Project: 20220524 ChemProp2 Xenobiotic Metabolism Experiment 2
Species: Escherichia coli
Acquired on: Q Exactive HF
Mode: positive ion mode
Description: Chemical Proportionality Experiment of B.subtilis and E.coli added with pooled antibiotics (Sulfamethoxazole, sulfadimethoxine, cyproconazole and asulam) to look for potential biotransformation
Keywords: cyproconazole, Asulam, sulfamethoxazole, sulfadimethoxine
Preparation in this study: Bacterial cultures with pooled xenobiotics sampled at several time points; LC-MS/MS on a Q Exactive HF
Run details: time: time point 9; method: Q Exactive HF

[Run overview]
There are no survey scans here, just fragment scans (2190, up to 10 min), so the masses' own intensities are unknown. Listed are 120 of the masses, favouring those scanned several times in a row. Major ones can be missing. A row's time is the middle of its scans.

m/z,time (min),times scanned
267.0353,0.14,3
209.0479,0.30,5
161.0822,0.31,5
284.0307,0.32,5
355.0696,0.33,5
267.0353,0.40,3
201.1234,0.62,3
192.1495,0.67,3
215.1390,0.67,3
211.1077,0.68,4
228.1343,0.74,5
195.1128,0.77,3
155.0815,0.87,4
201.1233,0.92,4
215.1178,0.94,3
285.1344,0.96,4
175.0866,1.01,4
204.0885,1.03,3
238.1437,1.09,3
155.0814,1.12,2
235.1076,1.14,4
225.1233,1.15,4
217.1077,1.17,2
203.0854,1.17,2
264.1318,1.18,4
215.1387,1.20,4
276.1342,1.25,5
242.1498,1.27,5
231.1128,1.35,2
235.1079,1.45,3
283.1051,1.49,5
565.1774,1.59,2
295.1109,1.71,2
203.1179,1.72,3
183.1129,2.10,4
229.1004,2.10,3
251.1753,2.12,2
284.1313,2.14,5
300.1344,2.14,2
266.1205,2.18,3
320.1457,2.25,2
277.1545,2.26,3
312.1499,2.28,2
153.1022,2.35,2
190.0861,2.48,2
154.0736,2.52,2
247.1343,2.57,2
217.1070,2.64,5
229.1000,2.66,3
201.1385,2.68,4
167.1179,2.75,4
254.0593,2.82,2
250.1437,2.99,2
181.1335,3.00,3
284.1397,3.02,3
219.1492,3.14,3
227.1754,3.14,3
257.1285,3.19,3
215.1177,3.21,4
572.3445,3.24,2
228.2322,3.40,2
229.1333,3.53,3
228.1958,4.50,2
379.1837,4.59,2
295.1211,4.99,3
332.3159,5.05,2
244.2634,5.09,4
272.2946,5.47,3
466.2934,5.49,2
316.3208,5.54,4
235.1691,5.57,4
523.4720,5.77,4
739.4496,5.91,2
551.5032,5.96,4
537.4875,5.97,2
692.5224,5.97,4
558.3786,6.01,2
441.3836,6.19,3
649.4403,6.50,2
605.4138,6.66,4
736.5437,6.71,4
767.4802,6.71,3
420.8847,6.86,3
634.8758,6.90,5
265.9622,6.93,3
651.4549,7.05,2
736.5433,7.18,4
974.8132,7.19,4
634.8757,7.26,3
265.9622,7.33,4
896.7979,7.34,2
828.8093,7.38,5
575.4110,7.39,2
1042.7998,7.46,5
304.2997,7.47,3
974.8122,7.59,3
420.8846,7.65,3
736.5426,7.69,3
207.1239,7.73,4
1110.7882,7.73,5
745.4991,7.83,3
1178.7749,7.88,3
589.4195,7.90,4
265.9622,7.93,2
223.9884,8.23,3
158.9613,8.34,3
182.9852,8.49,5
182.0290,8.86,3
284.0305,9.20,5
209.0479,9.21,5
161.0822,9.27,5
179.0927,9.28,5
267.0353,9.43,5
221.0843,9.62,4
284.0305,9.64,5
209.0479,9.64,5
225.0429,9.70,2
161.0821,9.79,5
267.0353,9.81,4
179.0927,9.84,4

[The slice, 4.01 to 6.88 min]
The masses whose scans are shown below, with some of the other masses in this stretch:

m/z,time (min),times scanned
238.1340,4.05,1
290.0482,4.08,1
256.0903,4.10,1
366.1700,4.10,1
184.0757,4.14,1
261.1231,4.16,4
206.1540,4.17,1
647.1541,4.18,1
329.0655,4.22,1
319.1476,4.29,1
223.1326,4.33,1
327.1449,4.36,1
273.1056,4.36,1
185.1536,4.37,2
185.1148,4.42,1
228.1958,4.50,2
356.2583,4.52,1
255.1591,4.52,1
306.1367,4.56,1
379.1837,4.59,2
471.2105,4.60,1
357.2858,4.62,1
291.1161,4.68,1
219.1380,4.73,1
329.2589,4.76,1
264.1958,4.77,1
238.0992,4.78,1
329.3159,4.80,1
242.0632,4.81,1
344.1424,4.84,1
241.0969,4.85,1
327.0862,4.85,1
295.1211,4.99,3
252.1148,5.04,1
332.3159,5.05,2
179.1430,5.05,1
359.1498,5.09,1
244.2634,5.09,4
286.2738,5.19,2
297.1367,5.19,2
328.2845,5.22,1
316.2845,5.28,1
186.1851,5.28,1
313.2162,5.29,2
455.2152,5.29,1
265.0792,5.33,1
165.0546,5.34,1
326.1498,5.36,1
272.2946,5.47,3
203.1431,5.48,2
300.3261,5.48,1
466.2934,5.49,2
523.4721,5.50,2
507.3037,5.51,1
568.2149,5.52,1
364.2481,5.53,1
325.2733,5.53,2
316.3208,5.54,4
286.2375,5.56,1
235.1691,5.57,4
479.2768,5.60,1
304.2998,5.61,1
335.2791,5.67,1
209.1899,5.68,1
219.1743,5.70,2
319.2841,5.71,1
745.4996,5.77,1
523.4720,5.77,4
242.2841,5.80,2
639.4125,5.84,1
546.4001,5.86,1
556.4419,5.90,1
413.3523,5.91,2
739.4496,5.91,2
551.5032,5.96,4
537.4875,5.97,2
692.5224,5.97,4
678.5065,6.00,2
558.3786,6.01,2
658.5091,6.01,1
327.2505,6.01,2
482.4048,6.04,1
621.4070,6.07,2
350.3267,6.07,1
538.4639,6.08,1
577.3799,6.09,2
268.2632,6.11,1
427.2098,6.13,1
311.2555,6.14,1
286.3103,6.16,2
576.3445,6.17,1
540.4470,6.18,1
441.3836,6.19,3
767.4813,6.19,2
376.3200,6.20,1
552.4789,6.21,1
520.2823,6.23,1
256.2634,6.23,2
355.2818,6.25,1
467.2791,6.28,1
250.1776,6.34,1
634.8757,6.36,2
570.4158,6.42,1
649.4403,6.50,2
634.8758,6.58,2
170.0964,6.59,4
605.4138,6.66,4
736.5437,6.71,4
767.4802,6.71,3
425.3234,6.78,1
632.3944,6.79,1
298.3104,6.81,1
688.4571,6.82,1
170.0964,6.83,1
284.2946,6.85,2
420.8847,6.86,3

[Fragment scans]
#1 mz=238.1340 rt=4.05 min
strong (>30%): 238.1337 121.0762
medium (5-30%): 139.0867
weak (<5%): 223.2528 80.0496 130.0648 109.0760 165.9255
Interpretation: C15H16N3+; most likely C15H15N3 as [M+H]+. No structure assigned. (p = 0.98).
Peak assignments:
238.1337: precursor
130.0648: C9H8N+
121.0762: C7H9N2+
109.0760: C6H9N2+
80.0496: C5H6N+
Chance of each structure for C15H15N3 [M+H]+:
Cc1cnc(Cc2c[nH]c3ccccc23)c(C)n1 (in silico), p=0.08
Cc1cnc(C)c(Cc2c[nH]c3ccccc23)n1 (in silico), p=0.07
something else, p=0.85

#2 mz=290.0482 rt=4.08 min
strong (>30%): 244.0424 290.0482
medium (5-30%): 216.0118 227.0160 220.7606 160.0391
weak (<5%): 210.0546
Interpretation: C14H12NO4S+; most likely C14H11NO4S as [M+H]+. No structure assigned. (p = 0.86).
Peak assignments:
290.0482: precursor
244.0424: C13H10NO2S+
227.0160: C13H7O2S+
216.0118: C11H6NO2S+
160.0391: C9H6NO2+

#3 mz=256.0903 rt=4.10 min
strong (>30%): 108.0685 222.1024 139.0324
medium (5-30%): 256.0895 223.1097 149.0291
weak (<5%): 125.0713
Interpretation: C14H14N3S+; most likely C14H13N3S as [M+H]+. No structure assigned. (p = 0.97). Class: Indoles and derivatives.
Peak assignments:
256.0895: precursor
223.1097: C14H13N3+•
222.1024: C14H12N3+
139.0324: C6H7N2S+
108.0685: C6H8N2+•

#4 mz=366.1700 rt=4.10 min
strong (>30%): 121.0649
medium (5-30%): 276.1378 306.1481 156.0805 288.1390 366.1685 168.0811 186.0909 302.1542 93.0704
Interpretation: Ion formula C22H24NO4+; adduct and structure open. (p = 0.95).
Peak assignments:
366.1685: precursor
302.1542: C21H20NO+
288.1390: C20H18NO+
276.1378: C19H18NO+
186.0909: C12H12NO+
168.0811: C12H10N+
156.0805: C11H10N+
121.0649: C8H9O+
93.0704: C7H9+

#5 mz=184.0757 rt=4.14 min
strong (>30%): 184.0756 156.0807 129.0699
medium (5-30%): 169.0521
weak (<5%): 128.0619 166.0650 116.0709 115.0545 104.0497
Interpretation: Ion formula C12H10NO+; adduct and structure open. (p = 1.00).
Peak assignments:
184.0756: precursor
169.0521: C11H7NO+•
166.0650: C12H8N+
156.0807: C11H10N+
129.0699: C10H9+
115.0545: C9H7+

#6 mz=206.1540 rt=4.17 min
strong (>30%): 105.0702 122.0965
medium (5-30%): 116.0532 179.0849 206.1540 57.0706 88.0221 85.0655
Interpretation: C13H20NO+; most likely C13H19NO as [M+H]+. No structure assigned. (p = 0.96). Class: Fatty Acyls.
Peak assignments:
206.1540: precursor
122.0965: C8H12N+
105.0702: C8H9+
85.0655: C5H9O+
57.0706: C4H9+
Chance of each structure for C13H19NO [M+H]+:
N-(2-phenylethyl)pentanamide, CCCCC(=O)NCCc1ccccc1, p=0.19
3-methyl-n-(2-phenylethyl)butanamide, CC(C)CC(=O)NCCc1ccccc1, p=0.19
2-Methylbutyric acid 2-phenylethylamide, CCC(C)C(=O)NCCc1ccccc1, p=0.03
something else, p=0.59

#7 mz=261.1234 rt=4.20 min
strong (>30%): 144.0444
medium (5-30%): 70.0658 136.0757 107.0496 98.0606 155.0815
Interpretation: Ion formula C14H17N2O3+; adduct and structure open. (p = 1.00). Class: Carboxylic acids and derivatives.
Peak assignments:
155.0815: C7H11N2O2+
144.0444: C9H6NO+
136.0757: C8H10NO+
107.0496: C7H7O+
98.0606: C5H8NO+
70.0658: C4H8N+

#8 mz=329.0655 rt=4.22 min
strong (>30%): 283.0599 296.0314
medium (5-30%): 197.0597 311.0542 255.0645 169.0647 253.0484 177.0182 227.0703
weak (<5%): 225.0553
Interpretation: C17H13O7+; most likely C17H12O7 as [M+H]+. No structure assigned. (p = 0.96).
Peak assignments:
283.0599: C16H11O5+
255.0645: C15H11O4+
227.0703: C14H11O3+
225.0553: C14H9O3+
197.0597: C13H9O2+
177.0182: C9H5O4+
169.0647: C12H9O+

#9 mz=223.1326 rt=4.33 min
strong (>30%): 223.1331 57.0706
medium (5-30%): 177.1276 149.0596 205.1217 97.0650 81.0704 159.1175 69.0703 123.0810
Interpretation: C13H19O3+; most likely C13H18O3 as [M+H]+. No structure assigned. (p = 0.90).
Peak assignments:
223.1331: precursor
205.1217: C13H17O2+
177.1276: C12H17O+
159.1175: C12H15+
149.0596: C9H9O2+
123.0810: C8H11O+
97.0650: C6H9O+
81.0704: C6H9+
69.0703: C5H9+
57.0706: C4H9+

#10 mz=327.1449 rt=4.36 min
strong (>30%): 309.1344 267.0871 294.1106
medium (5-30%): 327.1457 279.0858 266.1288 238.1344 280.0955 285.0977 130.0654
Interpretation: Best ion formula, uncertain: C17H19N4O3+. (p = 0.85).
Peak assignments:
327.1457: precursor
309.1344: C17H17N4O2+
294.1106: C16H14N4O2+•
285.0977: C14H13N4O3+
267.0871: C14H11N4O2+
266.1288: C16H16N3O+
238.1344: C15H16N3+
130.0654: C9H8N+

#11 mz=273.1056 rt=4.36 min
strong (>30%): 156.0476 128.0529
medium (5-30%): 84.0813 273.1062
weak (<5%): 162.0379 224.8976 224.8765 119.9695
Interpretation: Ion formula C15H17N2OS+; adduct and structure open. (p = 0.97).
Peak assignments:
273.1062: precursor
156.0476: C7H10NOS+
128.0529: C6H10NS+
84.0813: C5H10N+

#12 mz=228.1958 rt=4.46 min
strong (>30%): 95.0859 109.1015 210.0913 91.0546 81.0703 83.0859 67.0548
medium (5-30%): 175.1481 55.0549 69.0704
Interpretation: Ion formula C13H26NO2+; adduct and structure open. (p = 0.98).
Peak assignments:
175.1481: C13H19+
109.1015: C8H13+
95.0859: C7H11+
91.0546: C7H7+
83.0859: C6H11+
81.0703: C6H9+
69.0704: C5H9+
67.0548: C5H7+
55.0549: C4H7+

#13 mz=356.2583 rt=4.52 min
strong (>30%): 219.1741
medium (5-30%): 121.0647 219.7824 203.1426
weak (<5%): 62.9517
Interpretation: Ion formula C23H34NO2+; adduct and structure open. (p = 1.00).
Peak assignments:
219.1741: C15H23O+
203.1426: C14H19O+
121.0647: C8H9O+

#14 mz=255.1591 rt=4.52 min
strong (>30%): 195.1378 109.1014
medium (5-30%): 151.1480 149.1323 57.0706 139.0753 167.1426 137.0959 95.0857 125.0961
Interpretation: C14H23O4+; most likely C14H22O4 as [M+H]+. No structure assigned. (p = 0.91).
Peak assignments:
195.1378: C12H19O2+
167.1426: C11H19O+
151.1480: C11H19+
149.1323: C11H17+
139.0753: C8H11O2+
137.0959: C9H13O+
125.0961: C8H13O+
109.1014: C8H13+
95.0857: C7H11+
57.0706: C4H9+

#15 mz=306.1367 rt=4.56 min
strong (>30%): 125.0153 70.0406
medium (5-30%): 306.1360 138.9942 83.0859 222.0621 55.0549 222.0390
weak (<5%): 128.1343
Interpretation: C16H21ClN3O+; most likely C16H20ClN3O as [M+H]+. No structure assigned. (p = 1.00).
Peak assignments:
306.1360: precursor
138.9942: C7H4ClO+
125.0153: C7H6Cl+
83.0859: C6H11+
55.0549: C4H7+
Chance of each structure for C16H20ClN3O [M+H]+:
CC(C)(C1CC1)C(O)(Cn1cncn1)c1ccc(Cl)cc1, p=0.20
something else, p=0.80

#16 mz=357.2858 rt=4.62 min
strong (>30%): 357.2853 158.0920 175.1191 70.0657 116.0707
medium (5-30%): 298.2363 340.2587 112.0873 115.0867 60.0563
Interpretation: [M+H]+, C18H36N4O3, C(CCCC)CCCCCCC(=O)NC(CCCNC(=N)N)C(=O)O, Arg-C12:0 [level 2] Branching and double-bond position are not determined by this spectrum.
Peak assignments:
357.2853: precursor
175.1191: C6H15N4O2+
158.0920: C6H12N3O2+
116.0707: C5H10NO2+
115.0867: C5H11N2O+
112.0873: C5H10N3+
70.0657: C4H8N+

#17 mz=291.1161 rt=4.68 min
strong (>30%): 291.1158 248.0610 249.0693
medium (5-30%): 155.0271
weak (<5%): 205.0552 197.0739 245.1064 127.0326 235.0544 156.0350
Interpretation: Ion formula C15H19N2O2S+; adduct and structure open. (p = 0.98).
Peak assignments:
291.1158: precursor
249.0693: C12H13N2O2S+
248.0610: C12H12N2O2S+•
235.0544: C11H11N2O2S+
197.0739: C9H13N2OS+
155.0271: C6H7N2OS+
127.0326: C5H7N2S+

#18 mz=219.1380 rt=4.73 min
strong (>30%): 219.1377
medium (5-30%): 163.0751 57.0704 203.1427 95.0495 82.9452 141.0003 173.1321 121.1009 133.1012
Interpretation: Ion formula C14H19O2+; adduct and structure open. (p = 0.99).
Peak assignments:
219.1377: precursor
173.1321: C13H17+
163.0751: C10H11O2+
133.1012: C10H13+
121.1009: C9H13+
95.0495: C6H7O+
57.0704: C4H9+

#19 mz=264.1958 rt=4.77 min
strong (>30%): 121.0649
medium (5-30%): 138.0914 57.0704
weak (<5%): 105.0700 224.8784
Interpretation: Ion formula C16H26NO2+; adduct and structure open. (p = 1.00). Class: Phenols.
Peak assignments:
138.0914: C8H12NO+
121.0649: C8H9O+
105.0700: C8H9+
57.0704: C4H9+

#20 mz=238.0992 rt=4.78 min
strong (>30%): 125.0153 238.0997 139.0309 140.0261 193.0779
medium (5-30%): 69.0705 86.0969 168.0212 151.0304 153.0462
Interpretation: Ion formula C13H17ClNO+; adduct and structure open. (p = 0.96).
Peak assignments:
238.0997: precursor
193.0779: C12H14Cl+
168.0212: C8H7ClNO+
153.0462: C9H10Cl+
151.0304: C9H8Cl+
140.0261: C7H7ClN+
139.0309: C8H8Cl+
125.0153: C7H6Cl+
86.0969: C5H12N+
69.0705: C5H9+

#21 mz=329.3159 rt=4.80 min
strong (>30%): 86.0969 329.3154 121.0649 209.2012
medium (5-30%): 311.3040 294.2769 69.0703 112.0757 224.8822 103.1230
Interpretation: C19H41N2O2+; most likely C19H40N2O2 as [M+H]+. No structure assigned. (p = 0.92).
Peak assignments:
329.3154: precursor
121.0649: C8H9O+
112.0757: C6H10NO+
103.1230: C5H15N2+
86.0969: C5H12N+
69.0703: C5H9+

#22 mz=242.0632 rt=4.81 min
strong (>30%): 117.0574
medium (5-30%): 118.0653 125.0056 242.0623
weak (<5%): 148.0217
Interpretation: C14H12NOS+; most likely C14H11NOS as [M+H]+. No structure assigned. (p = 0.99).
Peak assignments:
242.0623: precursor
148.0217: C8H6NS+
125.0056: C6H5OS+
118.0653: C8H8N+
117.0574: C8H7N+•
Chance of each structure for C14H11NOS [M+H]+:
4-(1H-indol-3-yl-sulfanyl)phenol, Oc1ccc(Sc2c[nH]c3ccccc23)cc1, p=0.21
Oc1ccccc1Sc1c[nH]c2ccccc12 (in silico), p=0.15
something else, p=0.64

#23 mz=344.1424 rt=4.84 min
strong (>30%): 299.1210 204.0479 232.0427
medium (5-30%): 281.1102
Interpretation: Best ion formula, uncertain: C18H22N3O2S+. (p = 0.52).
Peak assignments:
299.1210: C17H19N2OS+
281.1102: C17H17N2S+
232.0427: C12H10NO2S+
204.0479: C11H10NOS+

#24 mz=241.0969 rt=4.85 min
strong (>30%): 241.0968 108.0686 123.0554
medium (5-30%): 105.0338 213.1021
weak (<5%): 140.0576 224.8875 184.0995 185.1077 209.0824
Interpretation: C14H13N2O2+; most likely C14H12N2O2 as [M+H]+. No structure assigned. (p = 0.85).
Peak assignments:
241.0968: precursor
213.1021: C13H13N2O+
185.1077: C12H13N2+
123.0554: C6H7N2O+
108.0686: C6H8N2+•
105.0338: C7H5O+
Chance of each structure for C14H12N2O2 [M+H]+:
1-(3,4-diaminophenyl)-2-phenylethane-1,2-dione, Nc1ccc(C(=O)C(=O)c2ccccc2)cc1N, p=0.41
1-(3,5-diaminophenyl)-2-phenylethane-1,2-dione, Nc1cc(N)cc(C(=O)C(=O)c2ccccc2)c1, p=0.12
something else, p=0.47

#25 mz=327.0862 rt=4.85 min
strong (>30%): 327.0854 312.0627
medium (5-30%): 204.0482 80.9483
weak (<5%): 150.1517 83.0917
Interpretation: C18H15O6+; most likely C18H14O6 as [M+H]+. No structure assigned. (p = 0.97).
Peak assignments:
327.0854: precursor
312.0627: C17H12O6+•
Chance of each structure for C18H14O6 [M+H]+:
COc1ccc(-c2cc(=O)c3c(OC)c4c(cc3o2)OCO4)cc1 (in silico), p=0.15
something else, p=0.85

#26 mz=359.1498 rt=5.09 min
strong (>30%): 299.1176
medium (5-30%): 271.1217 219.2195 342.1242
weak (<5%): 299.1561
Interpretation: Best ion formula, uncertain: C21H19N4O2+. (p = 0.68).
Peak assignments:
342.1242: C21H16N3O2+
299.1176: C20H15N2O+

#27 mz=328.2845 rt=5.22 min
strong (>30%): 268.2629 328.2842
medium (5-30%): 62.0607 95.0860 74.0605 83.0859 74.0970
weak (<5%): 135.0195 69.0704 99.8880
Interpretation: Ion formula C19H38NO3+; adduct and structure open. (p = 0.98).
Peak assignments:
328.2842: precursor
268.2629: C17H34NO+
95.0860: C7H11+
83.0859: C6H11+
74.0970: C4H12N+
74.0605: C3H8NO+
62.0607: C2H8NO+

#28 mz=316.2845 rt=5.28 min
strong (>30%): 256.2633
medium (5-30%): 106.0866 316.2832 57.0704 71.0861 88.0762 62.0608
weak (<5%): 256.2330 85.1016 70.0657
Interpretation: Ion formula C18H38NO3+; adduct and structure open. (p = 1.00).
Peak assignments:
316.2832: precursor
256.2633: C16H34NO+
106.0866: C4H12NO2+
88.0762: C4H10NO+
85.1016: C6H13+
71.0861: C5H11+
62.0608: C2H8NO+
57.0704: C4H9+

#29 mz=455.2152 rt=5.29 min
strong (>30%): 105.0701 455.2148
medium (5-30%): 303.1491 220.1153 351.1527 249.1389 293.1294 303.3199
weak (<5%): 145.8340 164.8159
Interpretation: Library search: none. Candidate ion formulas, none certain: C29H31N2OS+, score 0.49. Small ions: 105.0701 C8H9+.

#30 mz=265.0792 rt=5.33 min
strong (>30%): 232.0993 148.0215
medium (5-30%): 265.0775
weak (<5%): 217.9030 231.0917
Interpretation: C16H13N2S+; most likely C16H12N2S as [M+H]+. No structure assigned. (p = 0.97).
Peak assignments:
265.0775: precursor
232.0993: C16H12N2+•
148.0215: C8H6NS+
Chance of each structure for C16H12N2S [M+H]+:
2-(1H-indol-2-ylsulfanyl)-1H-indole, c1ccc2[nH]c(Sc3cc4ccccc4[nH]3)cc2c1, p=0.18
3-(1H-indol-3-ylsulfanyl)-1H-indole, c1ccc2c(Sc3c[nH]c4ccccc34)c[nH]c2c1, p=0.07
5-(1H-indol-5-ylsulfanyl)-1H-indole, c1cc2cc(Sc3ccc4[nH]ccc4c3)ccc2[nH]1, p=0.04
c1ccc2c(c1)NC1c3[nH]c4ccccc4c3SC21, p=0.04
4-(1H-indol-4-ylsulfanyl)-1H-indole, c1cc(Sc2cccc3[nH]ccc23)c2cc[nH]c2c1, p=0.03
something else, p=0.64

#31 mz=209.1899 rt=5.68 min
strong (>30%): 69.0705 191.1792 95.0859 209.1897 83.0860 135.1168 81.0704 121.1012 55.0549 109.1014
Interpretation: C14H25O+; most likely C14H26O2 as [M+H-H2O]+. No structure assigned. (p = 0.89). Class: Fatty Acyls.
Peak assignments:
209.1897: precursor
191.1792: C14H23+
135.1168: C10H15+
121.1012: C9H13+
109.1014: C8H13+
95.0859: C7H11+
83.0860: C6H11+
81.0704: C6H9+
69.0705: C5H9+
55.0549: C4H7+

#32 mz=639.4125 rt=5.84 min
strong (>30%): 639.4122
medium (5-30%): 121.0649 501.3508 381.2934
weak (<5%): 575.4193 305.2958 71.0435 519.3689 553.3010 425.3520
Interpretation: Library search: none. No confident formula. Small ions: 121.0649 C8H9O+.

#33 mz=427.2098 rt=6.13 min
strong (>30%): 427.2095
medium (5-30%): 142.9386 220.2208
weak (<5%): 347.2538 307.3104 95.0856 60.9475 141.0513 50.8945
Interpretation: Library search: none. No confident formula. Losses from the precursor: SO3 to 347.2538. Small ions: 95.0856 C7H11+.

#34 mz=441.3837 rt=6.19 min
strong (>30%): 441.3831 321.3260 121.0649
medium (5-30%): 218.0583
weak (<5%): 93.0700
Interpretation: Ion formula C29H49N2O+; adduct and structure open. (p = 0.95). Class: Phenols.
Peak assignments:
441.3831: precursor
321.3260: C21H41N2+
121.0649: C8H9O+
93.0700: C7H9+

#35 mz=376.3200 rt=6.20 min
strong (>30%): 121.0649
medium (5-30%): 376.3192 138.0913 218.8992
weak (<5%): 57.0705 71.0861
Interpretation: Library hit: CCCCCCCCCCCCCCCC(=O)NCCc1ccc(O)cc1; C24H41NO2; [M+H]+. Could also be N-(3-Methoxybenzyl)palmitamide.
Peak assignments:
376.3192: precursor
138.0913: C8H12NO+
121.0649: C8H9O+
71.0861: C5H11+
57.0705: C4H9+

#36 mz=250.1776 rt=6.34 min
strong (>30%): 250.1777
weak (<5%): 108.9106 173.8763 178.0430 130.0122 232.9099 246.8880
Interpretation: Ion formula C13H25NNaO2+; adduct and structure open. Another ion of the same compound would help confirm this.

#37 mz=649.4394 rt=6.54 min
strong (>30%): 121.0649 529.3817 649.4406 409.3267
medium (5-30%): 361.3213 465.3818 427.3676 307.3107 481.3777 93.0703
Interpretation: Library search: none. No confident formula. Small ions: 121.0649 C8H9O+, 93.0703 C7H9+.

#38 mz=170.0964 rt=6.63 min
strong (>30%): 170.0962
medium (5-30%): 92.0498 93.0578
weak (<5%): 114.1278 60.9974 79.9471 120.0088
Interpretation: Ion formula C12H12N+; adduct and structure open. (p = 1.00).
Peak assignments:
170.0962: precursor
93.0578: C6H7N+•
92.0498: C6H6N+

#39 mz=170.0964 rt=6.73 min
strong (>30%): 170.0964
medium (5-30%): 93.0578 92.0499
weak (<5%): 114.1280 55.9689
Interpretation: Ion formula C12H12N+; adduct and structure open. (p = 1.00). Class: Benzene and substituted derivatives.
Peak assignments:
170.0964: precursor
93.0578: C6H7N+•
92.0499: C6H6N+

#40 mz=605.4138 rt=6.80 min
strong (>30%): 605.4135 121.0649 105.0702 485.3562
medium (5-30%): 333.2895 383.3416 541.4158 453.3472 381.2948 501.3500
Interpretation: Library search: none. No confident formula. Small ions: 121.0649 C8H9O+, 105.0702 C8H9+.

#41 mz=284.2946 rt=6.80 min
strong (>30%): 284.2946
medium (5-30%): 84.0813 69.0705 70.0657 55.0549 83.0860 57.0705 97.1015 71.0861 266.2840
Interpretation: C18H38NO+; most likely C18H37NO as [M+H]+. No structure assigned. (p = 0.90).
Peak assignments:
284.2946: precursor
266.2840: C18H36N+
97.1015: C7H13+
84.0813: C5H10N+
83.0860: C6H11+
71.0861: C5H11+
70.0657: C4H8N+
69.0705: C5H9+
57.0705: C4H9+
55.0549: C4H7+
Chance of each structure for C18H37NO [M+H]+:
N-octadecylidenehydroxylamine, CCCCCCCCCCCCCCCCCC=NO, p=0.18
something else, p=0.82

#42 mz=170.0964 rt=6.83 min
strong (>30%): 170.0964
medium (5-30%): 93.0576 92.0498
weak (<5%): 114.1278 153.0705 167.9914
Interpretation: Ion formula C12H12N+; adduct and structure open. (p = 1.00). Class: Benzene and substituted derivatives.
Peak assignments:
170.0964: precursor
153.0705: C12H9+
93.0576: C6H7N+•
92.0498: C6H6N+

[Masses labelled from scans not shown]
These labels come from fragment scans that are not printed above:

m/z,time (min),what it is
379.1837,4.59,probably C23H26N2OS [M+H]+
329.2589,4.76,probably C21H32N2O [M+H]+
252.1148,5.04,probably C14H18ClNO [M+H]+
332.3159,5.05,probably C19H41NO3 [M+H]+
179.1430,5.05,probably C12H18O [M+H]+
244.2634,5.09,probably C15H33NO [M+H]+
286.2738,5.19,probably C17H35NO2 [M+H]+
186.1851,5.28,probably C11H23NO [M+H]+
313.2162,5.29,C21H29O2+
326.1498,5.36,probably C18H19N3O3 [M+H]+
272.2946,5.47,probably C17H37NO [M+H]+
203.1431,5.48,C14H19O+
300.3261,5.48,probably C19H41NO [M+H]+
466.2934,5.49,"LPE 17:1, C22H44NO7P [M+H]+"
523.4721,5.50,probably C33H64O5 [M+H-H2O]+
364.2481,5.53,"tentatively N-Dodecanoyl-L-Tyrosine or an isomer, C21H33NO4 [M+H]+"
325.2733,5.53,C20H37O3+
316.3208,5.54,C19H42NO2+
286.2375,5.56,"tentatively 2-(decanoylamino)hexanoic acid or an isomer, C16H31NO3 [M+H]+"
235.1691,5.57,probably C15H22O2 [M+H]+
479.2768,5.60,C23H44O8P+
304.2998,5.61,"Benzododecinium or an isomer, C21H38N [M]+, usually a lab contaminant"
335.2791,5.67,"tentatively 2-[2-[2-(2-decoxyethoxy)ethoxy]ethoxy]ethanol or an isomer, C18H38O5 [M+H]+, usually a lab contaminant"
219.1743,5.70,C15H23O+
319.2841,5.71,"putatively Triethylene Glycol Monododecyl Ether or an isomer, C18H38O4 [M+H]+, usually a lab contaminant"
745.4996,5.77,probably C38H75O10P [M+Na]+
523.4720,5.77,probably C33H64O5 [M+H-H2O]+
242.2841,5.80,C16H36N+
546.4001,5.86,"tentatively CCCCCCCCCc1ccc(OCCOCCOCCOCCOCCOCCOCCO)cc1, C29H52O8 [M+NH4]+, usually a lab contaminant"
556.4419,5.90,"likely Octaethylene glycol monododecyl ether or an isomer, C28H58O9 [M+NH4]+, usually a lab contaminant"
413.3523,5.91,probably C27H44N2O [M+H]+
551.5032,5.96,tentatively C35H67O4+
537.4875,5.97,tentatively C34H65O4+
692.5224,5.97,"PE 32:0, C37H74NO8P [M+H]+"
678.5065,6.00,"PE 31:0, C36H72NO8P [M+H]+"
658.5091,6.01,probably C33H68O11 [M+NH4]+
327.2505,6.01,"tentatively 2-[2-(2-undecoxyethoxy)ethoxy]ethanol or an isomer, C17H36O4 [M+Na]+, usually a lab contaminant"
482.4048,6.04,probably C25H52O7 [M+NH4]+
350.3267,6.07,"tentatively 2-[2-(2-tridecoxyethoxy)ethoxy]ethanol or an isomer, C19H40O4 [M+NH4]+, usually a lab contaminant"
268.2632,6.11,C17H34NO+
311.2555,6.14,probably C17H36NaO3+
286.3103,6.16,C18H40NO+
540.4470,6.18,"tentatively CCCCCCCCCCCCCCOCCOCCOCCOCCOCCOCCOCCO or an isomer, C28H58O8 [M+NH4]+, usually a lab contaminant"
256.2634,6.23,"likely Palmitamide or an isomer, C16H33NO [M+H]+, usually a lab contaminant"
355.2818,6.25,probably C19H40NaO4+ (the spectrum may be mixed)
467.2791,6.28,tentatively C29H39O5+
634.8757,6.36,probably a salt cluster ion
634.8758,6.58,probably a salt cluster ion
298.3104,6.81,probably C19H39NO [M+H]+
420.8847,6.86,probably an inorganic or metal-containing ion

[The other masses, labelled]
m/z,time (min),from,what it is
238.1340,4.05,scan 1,probably C15H15N3 [M+H]+
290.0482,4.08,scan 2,probably C14H11NO4S [M+H]+
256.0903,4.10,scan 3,probably C14H13N3S [M+H]+
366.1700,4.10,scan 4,C22H24NO4+
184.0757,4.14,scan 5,C12H10NO+
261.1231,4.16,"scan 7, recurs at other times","C14H17N2O3+ (perhaps background, or a peak's tail)"
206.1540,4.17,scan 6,probably C13H19NO [M+H]+
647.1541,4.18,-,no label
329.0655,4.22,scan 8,probably C17H12O7 [M+H]+
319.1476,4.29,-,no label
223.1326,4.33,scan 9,probably C13H18O3 [M+H]+
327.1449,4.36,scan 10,tentatively C17H19N4O3+
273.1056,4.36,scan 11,C15H17N2OS+
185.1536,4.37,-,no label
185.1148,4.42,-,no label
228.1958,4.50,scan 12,C13H26NO2+
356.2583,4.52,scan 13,C23H34NO2+
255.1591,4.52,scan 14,probably C14H22O4 [M+H]+
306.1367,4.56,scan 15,probably C16H20ClN3O [M+H]+
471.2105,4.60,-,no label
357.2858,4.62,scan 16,"putatively Arg-C12:0 or an isomer, C18H36N4O3 [M+H]+"
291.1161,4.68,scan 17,C15H19N2O2S+
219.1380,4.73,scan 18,C14H19O2+
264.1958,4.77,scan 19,C16H26NO2+
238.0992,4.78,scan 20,C13H17ClNO+
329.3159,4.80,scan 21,probably C19H40N2O2 [M+H]+
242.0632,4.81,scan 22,probably C14H11NOS [M+H]+
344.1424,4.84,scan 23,tentatively C18H22N3O2S+
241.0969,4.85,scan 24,probably C14H12N2O2 [M+H]+
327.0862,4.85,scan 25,probably C18H14O6 [M+H]+
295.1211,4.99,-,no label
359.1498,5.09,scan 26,tentatively C21H19N4O2+
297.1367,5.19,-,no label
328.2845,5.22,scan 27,C19H38NO3+
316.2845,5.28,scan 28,C18H38NO3+
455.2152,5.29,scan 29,no label
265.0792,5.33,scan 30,probably C16H12N2S [M+H]+
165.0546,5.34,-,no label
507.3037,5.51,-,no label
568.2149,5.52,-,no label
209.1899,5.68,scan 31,probably C14H26O2 [M+H-H2O]+
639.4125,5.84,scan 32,no label
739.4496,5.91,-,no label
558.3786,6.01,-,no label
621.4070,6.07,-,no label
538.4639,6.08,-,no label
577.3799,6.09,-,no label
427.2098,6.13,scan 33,no label
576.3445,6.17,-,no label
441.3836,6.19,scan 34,C29H49N2O+
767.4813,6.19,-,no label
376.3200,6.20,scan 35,"putatively CCCCCCCCCCCCCCCC(=O)NCCc1ccc(O)cc1 or an isomer, C24H41NO2 [M+H]+"
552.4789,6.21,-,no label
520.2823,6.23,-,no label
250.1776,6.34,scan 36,probably C13H25NNaO2+
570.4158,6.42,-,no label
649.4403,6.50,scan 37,no label
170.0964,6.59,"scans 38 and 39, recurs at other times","C12H12N+ (perhaps background, or a peak's tail)"
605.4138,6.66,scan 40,no label
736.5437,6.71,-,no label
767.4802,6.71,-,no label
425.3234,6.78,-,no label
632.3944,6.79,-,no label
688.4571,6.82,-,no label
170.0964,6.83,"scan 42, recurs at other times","C12H12N+ (perhaps background, or a peak's tail)"
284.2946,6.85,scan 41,probably C18H37NO [M+H]+